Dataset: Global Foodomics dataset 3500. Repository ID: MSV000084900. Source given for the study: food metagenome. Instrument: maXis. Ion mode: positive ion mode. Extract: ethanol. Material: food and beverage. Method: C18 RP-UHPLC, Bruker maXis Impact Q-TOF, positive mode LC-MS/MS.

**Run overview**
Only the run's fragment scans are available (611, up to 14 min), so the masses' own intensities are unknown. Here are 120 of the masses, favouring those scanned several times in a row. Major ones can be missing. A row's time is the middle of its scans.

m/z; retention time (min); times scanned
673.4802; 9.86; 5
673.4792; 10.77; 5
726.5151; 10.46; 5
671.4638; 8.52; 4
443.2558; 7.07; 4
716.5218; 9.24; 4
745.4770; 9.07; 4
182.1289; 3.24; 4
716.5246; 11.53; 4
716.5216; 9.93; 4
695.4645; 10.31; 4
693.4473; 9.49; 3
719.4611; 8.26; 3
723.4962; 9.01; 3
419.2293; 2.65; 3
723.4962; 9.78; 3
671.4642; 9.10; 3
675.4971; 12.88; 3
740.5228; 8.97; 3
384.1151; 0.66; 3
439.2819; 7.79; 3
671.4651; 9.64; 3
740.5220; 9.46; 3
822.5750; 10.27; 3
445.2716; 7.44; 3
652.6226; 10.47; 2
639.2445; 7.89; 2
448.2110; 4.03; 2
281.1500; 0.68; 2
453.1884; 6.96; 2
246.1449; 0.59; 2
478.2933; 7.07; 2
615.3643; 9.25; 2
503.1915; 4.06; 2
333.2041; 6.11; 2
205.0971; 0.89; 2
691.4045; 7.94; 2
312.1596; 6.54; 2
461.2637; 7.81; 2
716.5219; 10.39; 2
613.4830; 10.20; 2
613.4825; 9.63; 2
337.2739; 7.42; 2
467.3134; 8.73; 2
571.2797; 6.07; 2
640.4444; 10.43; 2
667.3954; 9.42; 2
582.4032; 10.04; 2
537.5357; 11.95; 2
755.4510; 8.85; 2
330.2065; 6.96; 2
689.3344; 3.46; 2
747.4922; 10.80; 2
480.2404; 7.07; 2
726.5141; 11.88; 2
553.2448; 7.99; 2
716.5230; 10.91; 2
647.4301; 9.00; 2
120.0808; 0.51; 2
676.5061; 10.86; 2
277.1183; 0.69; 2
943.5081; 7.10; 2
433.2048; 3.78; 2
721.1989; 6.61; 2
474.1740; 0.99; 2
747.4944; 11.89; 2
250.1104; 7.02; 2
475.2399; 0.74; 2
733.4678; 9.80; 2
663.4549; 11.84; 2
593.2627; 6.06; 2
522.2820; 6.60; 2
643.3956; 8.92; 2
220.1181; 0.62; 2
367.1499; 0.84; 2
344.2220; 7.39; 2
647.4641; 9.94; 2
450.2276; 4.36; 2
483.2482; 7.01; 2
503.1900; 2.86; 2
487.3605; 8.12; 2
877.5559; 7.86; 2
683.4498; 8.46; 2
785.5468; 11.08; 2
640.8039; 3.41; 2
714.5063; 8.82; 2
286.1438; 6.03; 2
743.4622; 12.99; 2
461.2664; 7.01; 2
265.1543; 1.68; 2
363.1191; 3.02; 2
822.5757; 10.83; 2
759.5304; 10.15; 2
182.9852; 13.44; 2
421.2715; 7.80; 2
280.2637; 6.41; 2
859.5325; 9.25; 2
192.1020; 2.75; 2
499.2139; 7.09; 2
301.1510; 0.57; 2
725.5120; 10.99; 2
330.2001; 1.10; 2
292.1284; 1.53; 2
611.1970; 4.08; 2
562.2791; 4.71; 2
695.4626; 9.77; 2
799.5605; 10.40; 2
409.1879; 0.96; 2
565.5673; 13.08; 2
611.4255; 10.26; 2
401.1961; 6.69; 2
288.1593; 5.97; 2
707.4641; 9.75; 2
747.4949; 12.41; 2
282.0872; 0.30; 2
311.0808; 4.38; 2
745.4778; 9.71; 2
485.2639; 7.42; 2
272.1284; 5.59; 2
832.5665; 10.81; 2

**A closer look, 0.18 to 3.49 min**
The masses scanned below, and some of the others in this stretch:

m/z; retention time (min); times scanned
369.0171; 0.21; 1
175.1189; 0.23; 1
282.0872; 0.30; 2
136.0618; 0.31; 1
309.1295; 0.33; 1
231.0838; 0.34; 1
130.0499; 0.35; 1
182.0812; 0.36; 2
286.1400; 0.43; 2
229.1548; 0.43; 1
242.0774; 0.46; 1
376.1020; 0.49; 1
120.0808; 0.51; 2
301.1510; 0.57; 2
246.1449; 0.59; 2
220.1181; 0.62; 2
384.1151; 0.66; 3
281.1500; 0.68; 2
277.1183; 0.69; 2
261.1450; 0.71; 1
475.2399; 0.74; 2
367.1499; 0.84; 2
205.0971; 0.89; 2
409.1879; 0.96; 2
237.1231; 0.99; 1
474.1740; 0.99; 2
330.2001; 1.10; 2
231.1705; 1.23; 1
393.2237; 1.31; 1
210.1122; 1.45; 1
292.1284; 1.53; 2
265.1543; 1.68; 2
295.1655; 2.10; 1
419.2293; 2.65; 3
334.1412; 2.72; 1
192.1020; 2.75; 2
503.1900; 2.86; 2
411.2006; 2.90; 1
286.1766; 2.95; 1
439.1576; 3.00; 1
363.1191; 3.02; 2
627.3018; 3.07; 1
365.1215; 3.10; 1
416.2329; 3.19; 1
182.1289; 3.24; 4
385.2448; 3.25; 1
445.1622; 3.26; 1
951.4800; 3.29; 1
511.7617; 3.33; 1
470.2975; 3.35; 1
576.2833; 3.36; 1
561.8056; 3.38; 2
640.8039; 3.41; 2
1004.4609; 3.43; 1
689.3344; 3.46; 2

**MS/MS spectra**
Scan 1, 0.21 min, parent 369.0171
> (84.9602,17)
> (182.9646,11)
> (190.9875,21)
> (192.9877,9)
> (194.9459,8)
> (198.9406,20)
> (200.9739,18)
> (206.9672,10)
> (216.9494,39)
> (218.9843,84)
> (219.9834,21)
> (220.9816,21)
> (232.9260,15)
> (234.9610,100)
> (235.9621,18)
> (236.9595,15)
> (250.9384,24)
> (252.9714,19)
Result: Reads as inorganic or metal-containing ion. Confidence 0.65.

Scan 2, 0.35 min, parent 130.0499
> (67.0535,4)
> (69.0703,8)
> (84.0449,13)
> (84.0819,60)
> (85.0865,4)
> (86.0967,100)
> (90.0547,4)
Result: Composition C5H8NO3+; not identified further. Much of the strong signal is not assigned to this ion.

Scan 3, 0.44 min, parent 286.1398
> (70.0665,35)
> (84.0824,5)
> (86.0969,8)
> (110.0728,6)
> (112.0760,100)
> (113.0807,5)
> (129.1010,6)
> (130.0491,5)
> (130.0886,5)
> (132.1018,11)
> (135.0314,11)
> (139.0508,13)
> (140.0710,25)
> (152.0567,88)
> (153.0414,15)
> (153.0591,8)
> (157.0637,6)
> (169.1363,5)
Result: Best ion formula, uncertain: C12H20N3O5+. This ion alone may not settle the call. Confidence 0.59.
Peak formulas, by exact mass: 86.0969: C5H12N+; 112.0760: C6H10NO+; 130.0491: C5H8NO3+; 132.1018: C6H14NO2+; 135.0314: C7H5NO2+•; 139.0508: C6H7N2O2+; 140.0710: C7H10NO2+; 153.0414: C7H7NO3+•

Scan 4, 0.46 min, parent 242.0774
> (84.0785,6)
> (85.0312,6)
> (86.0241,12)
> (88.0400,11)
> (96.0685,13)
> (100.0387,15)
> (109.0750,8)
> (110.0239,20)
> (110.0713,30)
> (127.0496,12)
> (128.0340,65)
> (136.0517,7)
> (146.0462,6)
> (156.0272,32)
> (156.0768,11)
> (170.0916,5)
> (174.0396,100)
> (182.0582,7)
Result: Ion C9H12N3O5+, likely [M+H]+ of C9H11N3O5; structure open. Confidence 0.81. Likely class: Carboxylic acids and derivatives.
Peak formulas, by exact mass: 86.0241: C3H4NO2+; 88.0400: C3H6NO2+; 100.0387: C4H6NO2+; 110.0239: C5H4NO2+; 110.0713: C5H8N3+; 127.0496: C5H7N2O2+; 128.0340: C5H6NO3+; 156.0768: C6H10N3O2+; 170.0916: C7H12N3O2+; 174.0396: C6H8NO5+

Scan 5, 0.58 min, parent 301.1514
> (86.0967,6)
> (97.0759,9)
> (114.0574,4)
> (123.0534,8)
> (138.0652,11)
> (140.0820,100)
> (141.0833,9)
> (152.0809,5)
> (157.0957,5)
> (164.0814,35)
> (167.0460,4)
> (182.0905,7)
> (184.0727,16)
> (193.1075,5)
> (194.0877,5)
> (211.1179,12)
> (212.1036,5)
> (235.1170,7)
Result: Best ion formula, uncertain: C12H21N4O5+. Confidence 0.54.
Peak formulas, by exact mass: 86.0967: C5H12N+; 97.0759: C5H9N2+; 140.0820: C6H10N3O+; 164.0814: C8H10N3O+; 193.1075: C8H17O5+; 212.1036: C9H14N3O3+

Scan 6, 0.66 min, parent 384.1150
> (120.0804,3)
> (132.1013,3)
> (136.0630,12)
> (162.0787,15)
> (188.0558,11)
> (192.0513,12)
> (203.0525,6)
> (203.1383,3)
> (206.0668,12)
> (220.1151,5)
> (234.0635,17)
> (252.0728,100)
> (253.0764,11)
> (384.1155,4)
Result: [M+H]+ of S-N6-succinyladenosine (C14H17N5O8); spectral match. O=C(O)CC(Nc1ncnc2c1ncn2C1OC(CO)C(O)C1O)C(=O)O.
Peak formulas, by exact mass: 136.0630: C7H8N2O+•; 162.0787: C9H10N2O+•; 234.0635: C11H10N2O4+•; 252.0728: C9H10N5O4+ (piece *n1cnc2c(NC(CC(=O)O)C(=O)O)ncnc21); 384.1155: precursor

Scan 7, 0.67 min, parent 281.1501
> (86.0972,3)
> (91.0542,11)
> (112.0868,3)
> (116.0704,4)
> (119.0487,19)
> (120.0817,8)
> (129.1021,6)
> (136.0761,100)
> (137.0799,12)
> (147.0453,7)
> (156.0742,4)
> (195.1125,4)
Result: Level 3: C14H20N2O4 | [M+H]+ | Tyrosyl-Valine or isomer | CC(C)C(NC(=O)C(N)Cc1ccc(O)cc1)C(=O)O. Class: Organic acids and derivatives / Carboxylic acids and derivatives.
Peak formulas, by exact mass: 86.0972: C5H12N+; 91.0542: C7H7+; 116.0704: C5H10NO2+; 119.0487: C8H7O+; 120.0817: C8H10N+; 129.1021: C6H13N2O+; 136.0761: C8H10NO+

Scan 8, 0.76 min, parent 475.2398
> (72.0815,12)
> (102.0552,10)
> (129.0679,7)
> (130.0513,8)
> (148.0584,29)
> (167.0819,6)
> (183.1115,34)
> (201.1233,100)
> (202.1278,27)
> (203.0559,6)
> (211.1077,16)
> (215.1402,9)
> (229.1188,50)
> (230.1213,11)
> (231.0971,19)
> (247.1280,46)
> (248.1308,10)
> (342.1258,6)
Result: Ion C20H35N4O9+, likely [M+H]+ of C20H34N4O9; structure open. Confidence 0.93.
Peak formulas, by exact mass: 72.0815: C4H10N+; 102.0552: C4H8NO2+; 167.0819: C8H11N2O2+; 201.1233: C9H17N2O3+; 211.1077: C10H15N2O3+; 229.1188: C10H17N2O4+; 231.0971: C9H15N2O5+; 247.1280: C10H19N2O5+

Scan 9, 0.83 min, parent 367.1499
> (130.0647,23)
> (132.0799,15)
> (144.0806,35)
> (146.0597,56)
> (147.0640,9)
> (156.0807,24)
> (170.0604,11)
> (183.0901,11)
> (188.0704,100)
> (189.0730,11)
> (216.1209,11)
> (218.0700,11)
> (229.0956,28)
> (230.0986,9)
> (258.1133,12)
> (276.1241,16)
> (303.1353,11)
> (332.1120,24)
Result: [M+H]+ of C17H22N2O7. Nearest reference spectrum 1-beta-D-Glucopyranosyl-L-tryptophan, NC(Cc1cn(C2OC(CO)C(O)C(O)C2O)c2ccccc12)C(=O)O; the fit is partial, so an isomer is as likely.
Peak formulas, by exact mass: 130.0647: C9H8N+; 132.0799: C9H10N+; 144.0806: C10H10N+; 146.0597: C9H8NO+; 156.0807: C11H10N+; 170.0604: C11H8NO+; 183.0901: C9H13NO3+•; 188.0704: C11H10NO2+; 229.0956: C10H15NO5+•; 258.1133: C15H16NO3+; 276.1241: C15H18NO4+; 303.1353: C16H19N2O4+; 332.1120: C17H18NO6+

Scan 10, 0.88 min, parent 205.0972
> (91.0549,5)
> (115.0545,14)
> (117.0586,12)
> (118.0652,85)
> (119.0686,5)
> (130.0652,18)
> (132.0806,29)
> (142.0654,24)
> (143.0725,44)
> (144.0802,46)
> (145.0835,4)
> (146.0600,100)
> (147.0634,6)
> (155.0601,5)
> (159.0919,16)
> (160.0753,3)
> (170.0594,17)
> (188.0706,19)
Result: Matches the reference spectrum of Tryptophan. Formula C11H12N2O2, ion [M+H]+, structure NC(Cc1c[nH]c2ccccc12)C(=O)O. Belongs to Organoheterocyclic compounds > Indoles and derivatives.
Peak formulas, by exact mass: 91.0549: C7H7+; 115.0545: C9H7+; 118.0652: C8H8N+ (piece *c1c[nH]c2ccccc12); 130.0652: C9H8N+ indolylmethyl (quinolinium); 132.0806: C9H10N+ (piece *Cc1c[nH]c2ccccc12); 142.0654: C10H8N+; 143.0725: C10H9N+•; 144.0802: C10H10N+; 146.0600: C9H8NO+; 159.0919: C10H11N2+ tryptophan immonium; 170.0594: C11H8NO+; 188.0706: C11H10NO2+

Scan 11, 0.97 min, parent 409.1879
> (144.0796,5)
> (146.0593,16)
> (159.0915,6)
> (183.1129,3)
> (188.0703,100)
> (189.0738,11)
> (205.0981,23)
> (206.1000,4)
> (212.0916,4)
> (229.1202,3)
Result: Appears at about the same time as scan 10, and together they fit one molecule, C11H12N2O2, as [M+H]+ there and [2M+H]+ here. That would make the ion C22H25N4O4+.
Peak formulas, by exact mass: 146.0593: C9H8NO+; 159.0915: C10H11N2+; 188.0703: C11H10NO2+; 205.0981: C11H13N2O2+

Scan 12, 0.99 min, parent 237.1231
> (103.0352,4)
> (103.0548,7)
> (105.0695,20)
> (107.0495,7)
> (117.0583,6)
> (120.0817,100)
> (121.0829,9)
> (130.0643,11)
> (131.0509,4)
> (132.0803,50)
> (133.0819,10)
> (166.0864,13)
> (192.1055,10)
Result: Ion C12H17N2O3+, likely [M+H]+ of C12H16N2O3; structure open. Confidence 0.93. Likely class: Carboxylic acids and derivatives. A better scan would help confirm this.
Peak formulas, by exact mass: 103.0548: C8H7+; 105.0695: C8H9+; 107.0495: C7H7O+; 120.0817: C8H10N+; 130.0643: C9H8N+; 132.0803: C9H10N+; 166.0864: C9H12NO2+
Structure candidates for C12H16N2O3 [M+H]+, most likely first: Ala-phe, CC(N)C(=O)NC(Cc1ccccc1)C(=O)O, p=28%; beta-Ala-Phe, NCCC(=O)NC(Cc1ccccc1)C(=O)O, p=6%; something else, p=66%

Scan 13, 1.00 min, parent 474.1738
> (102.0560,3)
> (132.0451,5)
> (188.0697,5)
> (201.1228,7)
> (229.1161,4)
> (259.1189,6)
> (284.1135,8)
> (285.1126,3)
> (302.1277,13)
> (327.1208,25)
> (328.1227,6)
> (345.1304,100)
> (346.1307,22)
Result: Best ion formula, uncertain: C20H24N7O7+. Confidence 0.53. Likely class: Carboxylic acids and derivatives.
Peak formulas, by exact mass: 132.0451: C8H6NO+; 201.1228: C9H17N2O3+; 302.1277: C17H14N6+•; 327.1208: C15H15N6O3+; 345.1304: C15H17N6O4+

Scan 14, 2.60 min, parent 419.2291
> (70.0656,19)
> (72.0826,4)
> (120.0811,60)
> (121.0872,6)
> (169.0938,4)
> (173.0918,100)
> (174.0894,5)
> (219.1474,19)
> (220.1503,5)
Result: Ion C21H31N4O5+, likely [M+H]+ of C21H30N4O5; structure open. Confidence 0.98.
Peak formulas, by exact mass: 70.0656: C4H8N+; 120.0811: C8H10N+; 173.0918: C7H13N2O3+
Structure candidates for C21H30N4O5 [M+H]+, most likely first: CC(C)C(NC(=O)C(N)Cc1ccccc1)C(=O)N1CCCC1C(=O)NCC(=O)O (in silico), p=14%; something else, p=86%

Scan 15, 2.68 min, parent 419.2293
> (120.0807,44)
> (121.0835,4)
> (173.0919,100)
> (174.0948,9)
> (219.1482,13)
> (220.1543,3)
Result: Ion C21H31N4O5+, likely [M+H]+ of C21H30N4O5; structure open. Confidence 0.97.
Peak formulas, by exact mass: 120.0807: C8H10N+; 173.0919: C7H13N2O3+
Structure candidates for C21H30N4O5 [M+H]+, most likely first: CC(C)C(NC(=O)C(N)Cc1ccccc1)C(=O)N1CCCC1C(=O)NCC(=O)O (in silico), p=14%; something else, p=86%

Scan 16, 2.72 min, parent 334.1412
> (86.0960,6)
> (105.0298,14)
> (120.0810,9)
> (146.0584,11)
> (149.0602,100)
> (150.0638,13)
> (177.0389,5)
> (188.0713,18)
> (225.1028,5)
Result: Fragments with one fitting formula: 120.0810 C8H10N+, 86.0960 C5H12N+.

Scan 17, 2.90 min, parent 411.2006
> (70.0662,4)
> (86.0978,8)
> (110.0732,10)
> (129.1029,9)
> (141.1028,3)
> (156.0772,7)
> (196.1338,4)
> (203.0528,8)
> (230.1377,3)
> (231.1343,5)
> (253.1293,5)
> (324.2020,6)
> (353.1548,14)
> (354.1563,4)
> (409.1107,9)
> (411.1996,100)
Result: Fragments with one fitting formula: 156.0772 C6H10N3O2+, 141.1028 C7H13N2O+, 129.1029 C6H13N2O+.

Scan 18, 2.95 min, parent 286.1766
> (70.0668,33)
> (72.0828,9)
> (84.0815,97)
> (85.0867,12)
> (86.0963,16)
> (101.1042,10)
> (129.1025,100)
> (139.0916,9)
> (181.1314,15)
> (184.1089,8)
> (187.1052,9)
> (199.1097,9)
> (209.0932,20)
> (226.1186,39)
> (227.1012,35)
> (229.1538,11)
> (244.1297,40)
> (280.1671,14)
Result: Best ion formula, uncertain: C13H24N3O4+. The call may need more than this one scan. Confidence 0.58.
Peak formulas, by exact mass: 84.0815: C5H10N+; 86.0963: C5H12N+; 129.1025: C6H13N2O+; 184.1089: C8H14N3O2+; 209.0932: C10H13N2O3+; 226.1186: C10H16N3O3+; 244.1297: C10H18N3O4+
Structure candidates for C13H23N3O4 [M+H]+, most likely first: Gly-Ile-Pro, CCC(C)C(NC(=O)CN)C(=O)N1CCCC1C(=O)O, p=21%; something else, p=79%

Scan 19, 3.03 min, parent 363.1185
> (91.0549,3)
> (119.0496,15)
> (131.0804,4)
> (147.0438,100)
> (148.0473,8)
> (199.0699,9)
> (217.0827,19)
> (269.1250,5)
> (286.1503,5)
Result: Ion C17H19N2O7+, likely [M+H]+ of C17H18N2O7; structure open. Confidence 0.70.
Peak formulas, by exact mass: 119.0496: C8H7O+; 147.0438: C9H7O2+; 217.0827: C8H13N2O5+

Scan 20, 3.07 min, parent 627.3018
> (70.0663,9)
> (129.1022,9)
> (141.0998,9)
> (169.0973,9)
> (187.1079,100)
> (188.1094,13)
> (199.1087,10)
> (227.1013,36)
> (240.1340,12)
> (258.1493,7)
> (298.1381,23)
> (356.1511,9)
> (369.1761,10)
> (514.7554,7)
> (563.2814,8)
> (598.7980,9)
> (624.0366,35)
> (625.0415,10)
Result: Fragments with one fitting formula: 169.0973 C8H13N2O2+, 129.1022 C6H13N2O+.

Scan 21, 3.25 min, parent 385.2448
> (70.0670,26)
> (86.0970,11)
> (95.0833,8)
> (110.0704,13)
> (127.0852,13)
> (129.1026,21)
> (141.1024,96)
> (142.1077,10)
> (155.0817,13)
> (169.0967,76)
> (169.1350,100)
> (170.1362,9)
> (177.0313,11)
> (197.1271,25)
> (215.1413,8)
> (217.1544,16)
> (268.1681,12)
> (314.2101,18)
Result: Ion C18H33N4O5+, likely [M+H]+ of C18H32N4O5; structure open. Confidence 0.93. Likely class: Polypeptides. A better scan would help confirm this.
Peak formulas, by exact mass: 86.0970: C5H12N+; 110.0704: C5H8N3+; 129.1026: C6H13N2O+; 141.1024: C7H13N2O+; 155.0817: C7H11N2O2+; 169.0967: C8H13N2O2+; 217.1544: C10H21N2O3+
Structure candidates for C18H32N4O5 [M+H]+, most likely first: CCC(C)C(NC(=O)C1CCCN1C(=O)CN)C(=O)NC(C(=O)O)C(C)C (in silico), p=12%; CC(C)CC(NC(=O)C1CCCN1C(=O)CN)C(=O)NC(C(=O)O)C(C)C (in silico), p=3%; something else, p=85%

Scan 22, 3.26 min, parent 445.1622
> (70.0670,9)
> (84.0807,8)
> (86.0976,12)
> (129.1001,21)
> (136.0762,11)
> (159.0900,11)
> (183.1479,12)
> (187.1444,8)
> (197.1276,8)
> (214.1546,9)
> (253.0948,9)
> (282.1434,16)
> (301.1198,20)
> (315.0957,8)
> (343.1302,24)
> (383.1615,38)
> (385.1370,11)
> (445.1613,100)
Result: Fragments with one fitting formula: 136.0762 C8H10NO+, 84.0807 C5H10N+.

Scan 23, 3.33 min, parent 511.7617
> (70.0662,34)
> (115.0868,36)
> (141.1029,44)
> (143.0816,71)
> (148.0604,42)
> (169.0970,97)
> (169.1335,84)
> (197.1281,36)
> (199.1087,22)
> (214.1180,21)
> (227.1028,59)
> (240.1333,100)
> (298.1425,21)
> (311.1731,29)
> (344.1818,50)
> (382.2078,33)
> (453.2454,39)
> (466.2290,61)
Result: Fragments with one fitting formula: 169.1335 C9H17N2O+, 143.0816 C6H11N2O2+, 141.1029 C7H13N2O+, 115.0868 C5H11N2O+.

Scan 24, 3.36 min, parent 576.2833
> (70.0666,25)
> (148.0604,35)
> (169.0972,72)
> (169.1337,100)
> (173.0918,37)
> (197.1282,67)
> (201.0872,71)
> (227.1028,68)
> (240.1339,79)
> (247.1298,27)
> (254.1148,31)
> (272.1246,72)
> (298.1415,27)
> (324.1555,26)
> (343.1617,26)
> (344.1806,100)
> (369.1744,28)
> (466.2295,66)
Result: Fragments with one fitting formula: 173.0918 C7H13N2O3+, 169.1337 C9H17N2O+, 169.0972 C8H13N2O2+.

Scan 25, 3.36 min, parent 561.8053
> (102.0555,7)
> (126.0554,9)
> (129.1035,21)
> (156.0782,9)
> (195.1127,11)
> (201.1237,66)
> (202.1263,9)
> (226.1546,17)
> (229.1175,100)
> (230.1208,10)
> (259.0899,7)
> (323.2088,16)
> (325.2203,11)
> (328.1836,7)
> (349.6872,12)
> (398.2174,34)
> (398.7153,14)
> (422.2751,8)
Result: Fragments with one fitting formula: 126.0554 C6H8NO2+, 102.0555 C4H8NO2+.

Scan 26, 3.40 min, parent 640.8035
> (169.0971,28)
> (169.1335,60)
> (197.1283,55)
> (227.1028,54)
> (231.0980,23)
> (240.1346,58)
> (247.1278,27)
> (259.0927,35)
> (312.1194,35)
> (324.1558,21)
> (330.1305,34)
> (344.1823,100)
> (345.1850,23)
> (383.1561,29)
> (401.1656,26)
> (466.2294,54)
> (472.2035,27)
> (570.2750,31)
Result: Fragments with one fitting formula: 169.1335 C9H17N2O+, 169.0971 C8H13N2O2+.

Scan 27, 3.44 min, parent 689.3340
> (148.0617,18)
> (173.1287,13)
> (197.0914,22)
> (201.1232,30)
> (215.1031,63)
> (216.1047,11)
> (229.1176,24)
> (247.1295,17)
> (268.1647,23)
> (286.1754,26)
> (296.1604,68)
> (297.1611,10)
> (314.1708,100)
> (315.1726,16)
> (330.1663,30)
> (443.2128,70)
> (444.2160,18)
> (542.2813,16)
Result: Fragments with one fitting formula: 173.1287 C8H17N2O2+, 148.0617 C6H6N5+.

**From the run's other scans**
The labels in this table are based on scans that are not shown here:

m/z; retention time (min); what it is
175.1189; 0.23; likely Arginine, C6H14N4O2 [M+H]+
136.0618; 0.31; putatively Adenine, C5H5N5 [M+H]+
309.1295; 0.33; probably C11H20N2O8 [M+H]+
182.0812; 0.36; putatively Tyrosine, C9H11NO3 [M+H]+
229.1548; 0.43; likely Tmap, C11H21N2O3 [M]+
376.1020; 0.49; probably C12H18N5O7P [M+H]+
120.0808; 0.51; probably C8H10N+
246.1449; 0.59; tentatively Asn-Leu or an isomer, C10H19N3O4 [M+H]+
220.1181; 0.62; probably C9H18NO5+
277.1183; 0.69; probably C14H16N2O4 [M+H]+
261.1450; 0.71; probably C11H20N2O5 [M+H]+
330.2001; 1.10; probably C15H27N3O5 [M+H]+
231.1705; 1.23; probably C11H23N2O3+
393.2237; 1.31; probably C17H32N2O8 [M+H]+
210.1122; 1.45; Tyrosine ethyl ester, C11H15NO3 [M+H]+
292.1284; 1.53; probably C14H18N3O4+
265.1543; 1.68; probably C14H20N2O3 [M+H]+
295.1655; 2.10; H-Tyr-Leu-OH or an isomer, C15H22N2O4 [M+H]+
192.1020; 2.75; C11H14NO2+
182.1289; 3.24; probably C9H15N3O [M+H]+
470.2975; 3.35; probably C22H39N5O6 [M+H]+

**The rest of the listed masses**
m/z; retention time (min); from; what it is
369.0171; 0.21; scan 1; probably an inorganic or metal-containing ion
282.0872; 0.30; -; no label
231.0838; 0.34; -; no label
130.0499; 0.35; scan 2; probably C5H8NO3+ (the spectrum may be mixed)
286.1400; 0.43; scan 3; tentatively C12H20N3O5+
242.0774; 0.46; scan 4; probably C9H11N3O5 [M+H]+
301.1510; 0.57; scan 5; tentatively C12H21N4O5+
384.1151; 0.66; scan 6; putatively S-N6-succinyladenosine, C14H17N5O8 [M+H]+
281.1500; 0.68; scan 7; tentatively Tyrosyl-Valine or an isomer, C14H20N2O4 [M+H]+
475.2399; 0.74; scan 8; probably C20H34N4O9 [M+H]+
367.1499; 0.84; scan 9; tentatively 1-beta-D-Glucopyranosyl-L-tryptophan or an isomer, C17H22N2O7 [M+H]+
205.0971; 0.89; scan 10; putatively Tryptophan, C11H12N2O2 [M+H]+
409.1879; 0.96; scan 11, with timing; probably [2M+H]+ of the molecule that gives 205.0971 (putatively Tryptophan)
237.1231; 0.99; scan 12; probably C12H16N2O3 [M+H]+
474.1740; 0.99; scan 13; tentatively C20H24N7O7+
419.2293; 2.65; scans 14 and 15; probably C21H30N4O5 [M+H]+
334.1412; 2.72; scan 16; no label
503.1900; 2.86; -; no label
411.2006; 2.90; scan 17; no label
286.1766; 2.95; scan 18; tentatively C13H24N3O4+
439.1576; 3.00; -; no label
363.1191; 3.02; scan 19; probably C17H18N2O7 [M+H]+
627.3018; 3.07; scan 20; no label
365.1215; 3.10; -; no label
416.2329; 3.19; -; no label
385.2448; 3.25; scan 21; probably C18H32N4O5 [M+H]+
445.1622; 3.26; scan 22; no label
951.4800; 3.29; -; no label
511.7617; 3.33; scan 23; no label
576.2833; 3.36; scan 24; no label
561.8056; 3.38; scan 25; no label
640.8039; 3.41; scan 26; no label
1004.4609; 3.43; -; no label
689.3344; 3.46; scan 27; no label

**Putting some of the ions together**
- At 0.89 min, 2 masses probably come from one molecule, putatively Tryptophan (C11H12N2O2): 205.0971 [M+H]+ and 409.1879 [2M+H]+.